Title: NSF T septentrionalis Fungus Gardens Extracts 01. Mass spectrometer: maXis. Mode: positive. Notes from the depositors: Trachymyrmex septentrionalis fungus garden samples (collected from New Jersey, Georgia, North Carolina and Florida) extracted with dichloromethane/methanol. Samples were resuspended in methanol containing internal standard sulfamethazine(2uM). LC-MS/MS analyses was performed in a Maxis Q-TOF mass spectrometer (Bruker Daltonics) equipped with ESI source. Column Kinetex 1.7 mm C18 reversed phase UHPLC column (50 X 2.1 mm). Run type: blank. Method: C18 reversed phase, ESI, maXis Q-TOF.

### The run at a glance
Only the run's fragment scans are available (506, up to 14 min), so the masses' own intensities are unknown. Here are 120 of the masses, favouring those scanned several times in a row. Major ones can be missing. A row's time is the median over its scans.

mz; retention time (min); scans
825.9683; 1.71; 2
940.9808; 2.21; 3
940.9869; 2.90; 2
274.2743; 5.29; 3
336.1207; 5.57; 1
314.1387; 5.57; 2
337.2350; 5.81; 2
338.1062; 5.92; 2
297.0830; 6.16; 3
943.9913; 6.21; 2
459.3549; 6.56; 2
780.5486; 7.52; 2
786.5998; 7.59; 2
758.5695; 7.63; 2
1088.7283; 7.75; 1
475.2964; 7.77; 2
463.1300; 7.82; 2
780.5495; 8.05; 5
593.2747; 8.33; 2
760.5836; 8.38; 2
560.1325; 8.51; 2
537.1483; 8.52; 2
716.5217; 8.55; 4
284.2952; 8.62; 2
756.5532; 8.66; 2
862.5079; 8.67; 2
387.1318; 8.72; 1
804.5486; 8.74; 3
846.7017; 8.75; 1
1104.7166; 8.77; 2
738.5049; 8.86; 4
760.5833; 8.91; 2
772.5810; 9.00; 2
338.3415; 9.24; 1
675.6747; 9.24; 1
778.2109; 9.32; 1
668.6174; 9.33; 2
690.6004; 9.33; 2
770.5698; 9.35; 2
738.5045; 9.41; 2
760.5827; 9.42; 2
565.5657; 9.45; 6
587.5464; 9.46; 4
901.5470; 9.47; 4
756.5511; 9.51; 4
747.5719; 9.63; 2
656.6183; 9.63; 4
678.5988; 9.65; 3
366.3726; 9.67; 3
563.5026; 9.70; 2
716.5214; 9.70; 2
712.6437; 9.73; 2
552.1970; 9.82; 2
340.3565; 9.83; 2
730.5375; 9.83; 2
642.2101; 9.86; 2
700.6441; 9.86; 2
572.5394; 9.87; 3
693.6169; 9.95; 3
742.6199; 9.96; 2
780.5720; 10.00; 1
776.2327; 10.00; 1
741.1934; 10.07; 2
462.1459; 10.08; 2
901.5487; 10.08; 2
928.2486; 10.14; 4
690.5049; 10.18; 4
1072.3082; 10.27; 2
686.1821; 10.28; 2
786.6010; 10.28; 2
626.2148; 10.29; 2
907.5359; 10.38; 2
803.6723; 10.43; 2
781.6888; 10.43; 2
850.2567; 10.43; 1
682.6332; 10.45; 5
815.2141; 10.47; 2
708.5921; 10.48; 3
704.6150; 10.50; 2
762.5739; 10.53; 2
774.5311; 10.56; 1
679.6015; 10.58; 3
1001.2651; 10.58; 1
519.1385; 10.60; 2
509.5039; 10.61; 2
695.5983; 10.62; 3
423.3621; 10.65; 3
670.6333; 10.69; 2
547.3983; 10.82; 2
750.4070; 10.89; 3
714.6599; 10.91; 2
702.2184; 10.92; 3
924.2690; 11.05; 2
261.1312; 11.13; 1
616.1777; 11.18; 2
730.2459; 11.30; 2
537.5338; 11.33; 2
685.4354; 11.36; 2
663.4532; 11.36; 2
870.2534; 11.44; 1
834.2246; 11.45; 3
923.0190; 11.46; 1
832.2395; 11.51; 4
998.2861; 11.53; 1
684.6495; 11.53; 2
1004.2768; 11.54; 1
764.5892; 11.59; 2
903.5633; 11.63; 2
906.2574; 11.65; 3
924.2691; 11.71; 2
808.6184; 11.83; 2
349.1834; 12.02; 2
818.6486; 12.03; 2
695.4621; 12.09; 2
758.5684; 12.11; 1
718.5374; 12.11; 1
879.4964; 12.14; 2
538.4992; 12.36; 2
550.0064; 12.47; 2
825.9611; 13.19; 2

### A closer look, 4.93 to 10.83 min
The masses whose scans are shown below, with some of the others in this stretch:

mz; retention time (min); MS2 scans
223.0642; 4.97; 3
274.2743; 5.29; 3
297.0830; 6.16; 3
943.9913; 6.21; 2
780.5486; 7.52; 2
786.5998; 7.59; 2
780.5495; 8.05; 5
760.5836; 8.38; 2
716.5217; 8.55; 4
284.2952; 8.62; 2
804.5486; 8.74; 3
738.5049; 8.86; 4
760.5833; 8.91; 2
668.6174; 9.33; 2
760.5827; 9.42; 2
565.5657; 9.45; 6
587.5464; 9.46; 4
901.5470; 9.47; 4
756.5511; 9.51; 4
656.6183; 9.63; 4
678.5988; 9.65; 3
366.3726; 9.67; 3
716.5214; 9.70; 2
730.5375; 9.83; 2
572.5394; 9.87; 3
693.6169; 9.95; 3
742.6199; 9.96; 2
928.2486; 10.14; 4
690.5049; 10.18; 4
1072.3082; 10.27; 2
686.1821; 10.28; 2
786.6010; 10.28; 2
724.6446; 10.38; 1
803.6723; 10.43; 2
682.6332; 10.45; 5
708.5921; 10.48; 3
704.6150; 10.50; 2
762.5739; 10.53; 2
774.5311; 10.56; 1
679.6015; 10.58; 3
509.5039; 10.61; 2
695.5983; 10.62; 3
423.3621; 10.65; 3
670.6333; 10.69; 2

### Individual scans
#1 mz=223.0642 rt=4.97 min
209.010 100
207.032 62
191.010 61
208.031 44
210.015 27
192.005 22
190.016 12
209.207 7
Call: Reads as siloxane background ion. This scan alone may not settle the call.

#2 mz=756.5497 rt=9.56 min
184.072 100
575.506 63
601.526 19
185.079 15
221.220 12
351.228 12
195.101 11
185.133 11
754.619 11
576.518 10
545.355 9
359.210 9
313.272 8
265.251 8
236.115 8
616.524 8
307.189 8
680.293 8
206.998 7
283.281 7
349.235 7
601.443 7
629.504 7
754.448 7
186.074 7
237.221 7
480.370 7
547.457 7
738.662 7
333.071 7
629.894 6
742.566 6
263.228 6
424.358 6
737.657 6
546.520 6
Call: PC 34:3, C42H78NO8P, [M+H]+; phosphatidylcholine by its class-specific fragments.
Peak assignments:
629.504 C40H70O3P+
351.228 C17H36O5P+
307.189 C18H27O4+
237.221 C16H29O+
195.101 C11H15O3+

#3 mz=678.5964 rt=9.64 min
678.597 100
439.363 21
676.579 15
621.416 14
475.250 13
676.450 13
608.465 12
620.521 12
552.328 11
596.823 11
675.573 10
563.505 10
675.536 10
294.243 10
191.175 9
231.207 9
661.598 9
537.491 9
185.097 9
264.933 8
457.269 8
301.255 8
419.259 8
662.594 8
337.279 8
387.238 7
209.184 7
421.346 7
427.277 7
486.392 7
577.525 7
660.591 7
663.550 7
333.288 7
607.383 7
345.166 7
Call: Tentative composition C40H81NNaO5+. This ion alone may not settle the call.

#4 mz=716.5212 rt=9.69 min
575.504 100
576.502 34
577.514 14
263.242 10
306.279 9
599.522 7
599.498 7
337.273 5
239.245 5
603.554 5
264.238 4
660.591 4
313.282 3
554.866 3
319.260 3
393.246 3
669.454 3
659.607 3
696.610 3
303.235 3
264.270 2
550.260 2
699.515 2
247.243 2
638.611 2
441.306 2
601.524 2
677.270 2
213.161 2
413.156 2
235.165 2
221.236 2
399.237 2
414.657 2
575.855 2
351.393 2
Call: phosphatidylethanolamine; PE 34:2; C39H74NO8P; [M+H]+.
Peak assignments:
575.504 C37H67O4+ loss of C2H8NO4P
337.273 C21H37O3+
306.279 C20H36NO+

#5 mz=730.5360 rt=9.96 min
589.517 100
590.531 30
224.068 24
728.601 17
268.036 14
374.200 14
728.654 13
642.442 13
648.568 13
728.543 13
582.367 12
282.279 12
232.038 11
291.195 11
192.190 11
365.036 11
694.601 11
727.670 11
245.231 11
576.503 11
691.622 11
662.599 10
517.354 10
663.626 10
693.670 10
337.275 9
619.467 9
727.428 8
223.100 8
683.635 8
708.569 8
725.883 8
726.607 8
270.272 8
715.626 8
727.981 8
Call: Lipid: PE 35:2 (C40H76NO8P, [M+H]+).
Peak assignments:
619.467 C34H68O7P+ loss of C6H9NO
589.517 C38H69O4+ loss of C2H8NO4P
374.200 C22H31O3P+•
337.275 C21H37O3+
291.195 C18H27O3+
282.279 C18H36NO+
268.036 C11H11NO5P+
224.068 C7H15NO5P+

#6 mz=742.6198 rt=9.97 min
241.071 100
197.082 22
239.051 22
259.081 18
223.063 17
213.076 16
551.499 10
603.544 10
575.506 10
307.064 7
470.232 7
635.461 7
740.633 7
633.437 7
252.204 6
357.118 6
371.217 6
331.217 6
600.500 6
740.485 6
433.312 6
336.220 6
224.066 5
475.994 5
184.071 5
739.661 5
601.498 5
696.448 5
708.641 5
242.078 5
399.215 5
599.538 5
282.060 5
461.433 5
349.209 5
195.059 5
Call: Tentative composition C43H84NO8+.
Peak assignments:
599.538 C40H71O3+
461.433 C31H57O2+
259.081 C11H15O7+
241.071 C11H13O6+
213.076 C10H13O5+

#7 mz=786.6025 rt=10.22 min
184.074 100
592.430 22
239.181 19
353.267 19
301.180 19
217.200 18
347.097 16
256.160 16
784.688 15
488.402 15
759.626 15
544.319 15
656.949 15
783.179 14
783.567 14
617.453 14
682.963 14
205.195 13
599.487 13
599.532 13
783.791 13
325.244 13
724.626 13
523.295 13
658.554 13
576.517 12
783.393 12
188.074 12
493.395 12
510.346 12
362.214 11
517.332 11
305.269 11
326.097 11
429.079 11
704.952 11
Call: [M+H]+ of PC 36:2, C44H84NO8P (rule-based lipid annotation).
Peak assignments:
658.554 C38H77NO5P+ loss of C6H8O3
617.453 C34H66O7P+ loss of C10H19NO
510.346 C29H51O5P+•
353.267 C21H37O4+
305.269 C17H37O4+
301.180 C19H25O3+
205.195 C15H25+
184.074 C5H15NO4P+

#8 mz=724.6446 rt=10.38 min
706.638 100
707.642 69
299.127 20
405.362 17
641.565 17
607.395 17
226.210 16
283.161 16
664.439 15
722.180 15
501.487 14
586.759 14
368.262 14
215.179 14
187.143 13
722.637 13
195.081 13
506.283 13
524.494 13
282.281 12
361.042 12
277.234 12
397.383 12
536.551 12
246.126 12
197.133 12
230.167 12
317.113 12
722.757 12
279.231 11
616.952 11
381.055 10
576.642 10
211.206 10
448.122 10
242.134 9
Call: Tentative composition C44H86NO6+.

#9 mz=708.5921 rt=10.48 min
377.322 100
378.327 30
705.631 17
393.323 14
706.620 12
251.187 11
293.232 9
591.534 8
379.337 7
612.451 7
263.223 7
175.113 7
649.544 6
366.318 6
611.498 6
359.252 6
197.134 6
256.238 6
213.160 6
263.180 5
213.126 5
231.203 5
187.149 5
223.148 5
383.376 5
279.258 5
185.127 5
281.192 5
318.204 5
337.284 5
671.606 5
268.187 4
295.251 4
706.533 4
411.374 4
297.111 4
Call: Tentative composition C46H78NO4+. This scan alone may not settle the call.
Peak assignments:
591.534 C38H71O4+ loss of C8H7N
393.323 C24H43NO3+•
379.337 C28H43+
377.322 C28H41+
263.180 C20H23+
251.187 C15H25NO2+•
223.148 C17H19+

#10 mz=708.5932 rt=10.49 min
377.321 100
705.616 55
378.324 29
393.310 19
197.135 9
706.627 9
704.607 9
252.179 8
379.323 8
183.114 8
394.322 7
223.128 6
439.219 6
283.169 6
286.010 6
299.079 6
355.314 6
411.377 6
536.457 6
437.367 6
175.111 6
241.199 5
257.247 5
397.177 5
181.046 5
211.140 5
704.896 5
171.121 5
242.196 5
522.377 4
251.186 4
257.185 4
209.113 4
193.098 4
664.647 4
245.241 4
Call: Tentative composition C46H78NO4+. This scan alone may not settle the call. Some main peaks are unassigned, so the spectrum may be mixed.

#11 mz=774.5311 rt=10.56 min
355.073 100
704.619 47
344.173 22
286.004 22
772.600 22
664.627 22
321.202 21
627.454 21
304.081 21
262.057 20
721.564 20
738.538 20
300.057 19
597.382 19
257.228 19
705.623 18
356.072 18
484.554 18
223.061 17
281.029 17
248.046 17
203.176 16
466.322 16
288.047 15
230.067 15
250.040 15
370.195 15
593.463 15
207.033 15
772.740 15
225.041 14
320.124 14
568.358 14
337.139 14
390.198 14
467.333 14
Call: Tentative composition C41H77NO10P+. This scan alone may not settle the call.

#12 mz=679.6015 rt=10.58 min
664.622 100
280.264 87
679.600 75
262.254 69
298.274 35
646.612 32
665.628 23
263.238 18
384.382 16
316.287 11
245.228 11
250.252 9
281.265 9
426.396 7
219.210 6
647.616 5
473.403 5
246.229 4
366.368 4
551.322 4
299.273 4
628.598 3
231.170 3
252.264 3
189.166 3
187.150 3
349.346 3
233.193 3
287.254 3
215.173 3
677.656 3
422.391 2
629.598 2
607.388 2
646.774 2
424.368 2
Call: Tentative composition C46H79O3+. This scan alone may not settle the call. Some main peaks are unassigned, so the spectrum may be mixed.

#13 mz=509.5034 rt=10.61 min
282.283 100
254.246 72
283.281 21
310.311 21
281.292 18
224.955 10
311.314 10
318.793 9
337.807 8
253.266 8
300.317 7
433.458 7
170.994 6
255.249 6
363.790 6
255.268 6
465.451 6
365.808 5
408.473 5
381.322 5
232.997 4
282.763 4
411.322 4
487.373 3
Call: Tentative composition C32H65N2O2+. This scan alone may not settle the call. Some main peaks are unassigned, so the spectrum may be mixed.

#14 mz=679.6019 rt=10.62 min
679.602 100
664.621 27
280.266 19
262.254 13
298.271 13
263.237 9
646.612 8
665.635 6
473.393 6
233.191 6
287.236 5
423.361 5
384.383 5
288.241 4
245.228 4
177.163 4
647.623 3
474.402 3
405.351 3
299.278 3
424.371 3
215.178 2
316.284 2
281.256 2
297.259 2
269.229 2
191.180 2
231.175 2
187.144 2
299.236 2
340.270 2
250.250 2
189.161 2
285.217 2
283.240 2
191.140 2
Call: Tentative composition C46H79O3+. This scan alone may not settle the call.

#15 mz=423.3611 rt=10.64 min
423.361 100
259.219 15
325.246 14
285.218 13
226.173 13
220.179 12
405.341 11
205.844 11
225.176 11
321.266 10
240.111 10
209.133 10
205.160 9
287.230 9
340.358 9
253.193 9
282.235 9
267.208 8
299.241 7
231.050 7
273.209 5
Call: Tentative composition C30H47O+. This ion alone may not settle the call.

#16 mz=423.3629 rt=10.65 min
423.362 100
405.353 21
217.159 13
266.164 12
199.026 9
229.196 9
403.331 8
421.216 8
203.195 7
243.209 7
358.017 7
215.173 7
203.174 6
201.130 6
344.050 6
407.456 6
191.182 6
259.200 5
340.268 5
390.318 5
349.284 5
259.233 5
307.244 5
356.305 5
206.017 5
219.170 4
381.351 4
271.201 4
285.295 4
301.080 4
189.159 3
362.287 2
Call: Neutral losses: H2O to 405.353, C2H2O to 381.351.

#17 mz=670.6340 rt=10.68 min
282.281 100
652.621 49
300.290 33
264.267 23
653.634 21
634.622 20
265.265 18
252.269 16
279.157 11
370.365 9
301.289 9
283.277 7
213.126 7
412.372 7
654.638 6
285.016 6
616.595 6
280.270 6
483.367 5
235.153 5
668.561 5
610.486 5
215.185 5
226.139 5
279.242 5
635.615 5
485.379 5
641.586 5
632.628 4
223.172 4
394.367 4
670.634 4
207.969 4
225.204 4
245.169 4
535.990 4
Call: Ion formula C41H84NO5+; adduct and structure open. This scan alone may not settle the call.

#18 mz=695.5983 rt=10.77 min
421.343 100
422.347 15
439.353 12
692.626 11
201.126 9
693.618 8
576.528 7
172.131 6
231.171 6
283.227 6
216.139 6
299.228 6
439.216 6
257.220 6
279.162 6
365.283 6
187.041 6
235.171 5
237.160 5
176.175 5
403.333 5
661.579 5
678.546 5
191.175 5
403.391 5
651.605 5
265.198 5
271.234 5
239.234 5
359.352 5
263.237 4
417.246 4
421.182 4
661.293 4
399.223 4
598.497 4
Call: Tentative composition C46H79O4+. This scan alone may not settle the call.

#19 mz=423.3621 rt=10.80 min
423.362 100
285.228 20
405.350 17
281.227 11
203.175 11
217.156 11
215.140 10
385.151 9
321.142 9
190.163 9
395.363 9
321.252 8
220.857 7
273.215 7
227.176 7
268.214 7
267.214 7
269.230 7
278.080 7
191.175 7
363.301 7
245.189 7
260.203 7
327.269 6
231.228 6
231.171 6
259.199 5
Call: Tentative composition C30H47O+.

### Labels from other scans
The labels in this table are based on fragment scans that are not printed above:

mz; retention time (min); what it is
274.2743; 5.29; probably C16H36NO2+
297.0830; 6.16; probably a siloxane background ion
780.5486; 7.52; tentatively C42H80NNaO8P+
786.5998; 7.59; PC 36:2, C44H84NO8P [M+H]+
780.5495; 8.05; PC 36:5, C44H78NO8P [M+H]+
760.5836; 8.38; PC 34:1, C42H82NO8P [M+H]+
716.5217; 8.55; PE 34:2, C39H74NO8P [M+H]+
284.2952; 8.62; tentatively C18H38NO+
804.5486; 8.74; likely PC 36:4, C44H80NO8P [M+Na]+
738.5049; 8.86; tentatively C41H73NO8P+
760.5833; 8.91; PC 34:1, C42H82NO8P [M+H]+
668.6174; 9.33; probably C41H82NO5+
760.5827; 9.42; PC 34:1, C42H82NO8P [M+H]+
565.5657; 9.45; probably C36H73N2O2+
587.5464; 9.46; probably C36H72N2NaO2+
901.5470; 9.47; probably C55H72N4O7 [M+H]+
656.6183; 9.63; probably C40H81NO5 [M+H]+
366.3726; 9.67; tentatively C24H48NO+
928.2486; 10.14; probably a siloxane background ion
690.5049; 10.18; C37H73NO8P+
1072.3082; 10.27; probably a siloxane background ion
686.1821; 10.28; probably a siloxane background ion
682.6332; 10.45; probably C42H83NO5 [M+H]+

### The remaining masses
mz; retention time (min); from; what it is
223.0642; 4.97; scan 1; probably a siloxane background ion
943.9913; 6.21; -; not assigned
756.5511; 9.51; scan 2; PC 34:3, C42H78NO8P [M+H]+
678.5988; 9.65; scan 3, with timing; probably [M+Na]+ of the molecule that gives 656.6183 (C40H81NO5)
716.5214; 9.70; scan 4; PE 34:2, C39H74NO8P [M+H]+
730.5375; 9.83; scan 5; PE 35:2, C40H76NO8P [M+H]+
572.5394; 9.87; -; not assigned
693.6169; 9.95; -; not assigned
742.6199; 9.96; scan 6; tentatively C43H84NO8+
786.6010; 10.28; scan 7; PC 36:2, C44H84NO8P [M+H]+
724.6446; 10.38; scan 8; tentatively C44H86NO6+
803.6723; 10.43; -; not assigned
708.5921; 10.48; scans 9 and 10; tentatively C46H78NO4+
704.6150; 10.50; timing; probably [M+Na]+ of the molecule that gives 682.6332 (C42H83NO5)
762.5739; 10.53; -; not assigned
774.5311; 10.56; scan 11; tentatively C41H77NO10P+
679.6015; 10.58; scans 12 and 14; tentatively C46H79O3+ (the spectrum may be mixed)
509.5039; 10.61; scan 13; tentatively C32H65N2O2+ (the spectrum may be mixed)
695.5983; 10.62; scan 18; tentatively C46H79O4+
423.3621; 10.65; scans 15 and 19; tentatively C30H47O+
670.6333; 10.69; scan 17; probably C41H84NO5+

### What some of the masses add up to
- At 9.63 min, 2 masses probably come from one molecule, C40H81NO5: 656.6183 [M+H]+ and 678.5988 [M+Na]+.
- At 10.45 min, 2 masses probably come from one molecule, C42H83NO5: 682.6332 [M+H]+ and 704.6150 [M+Na]+.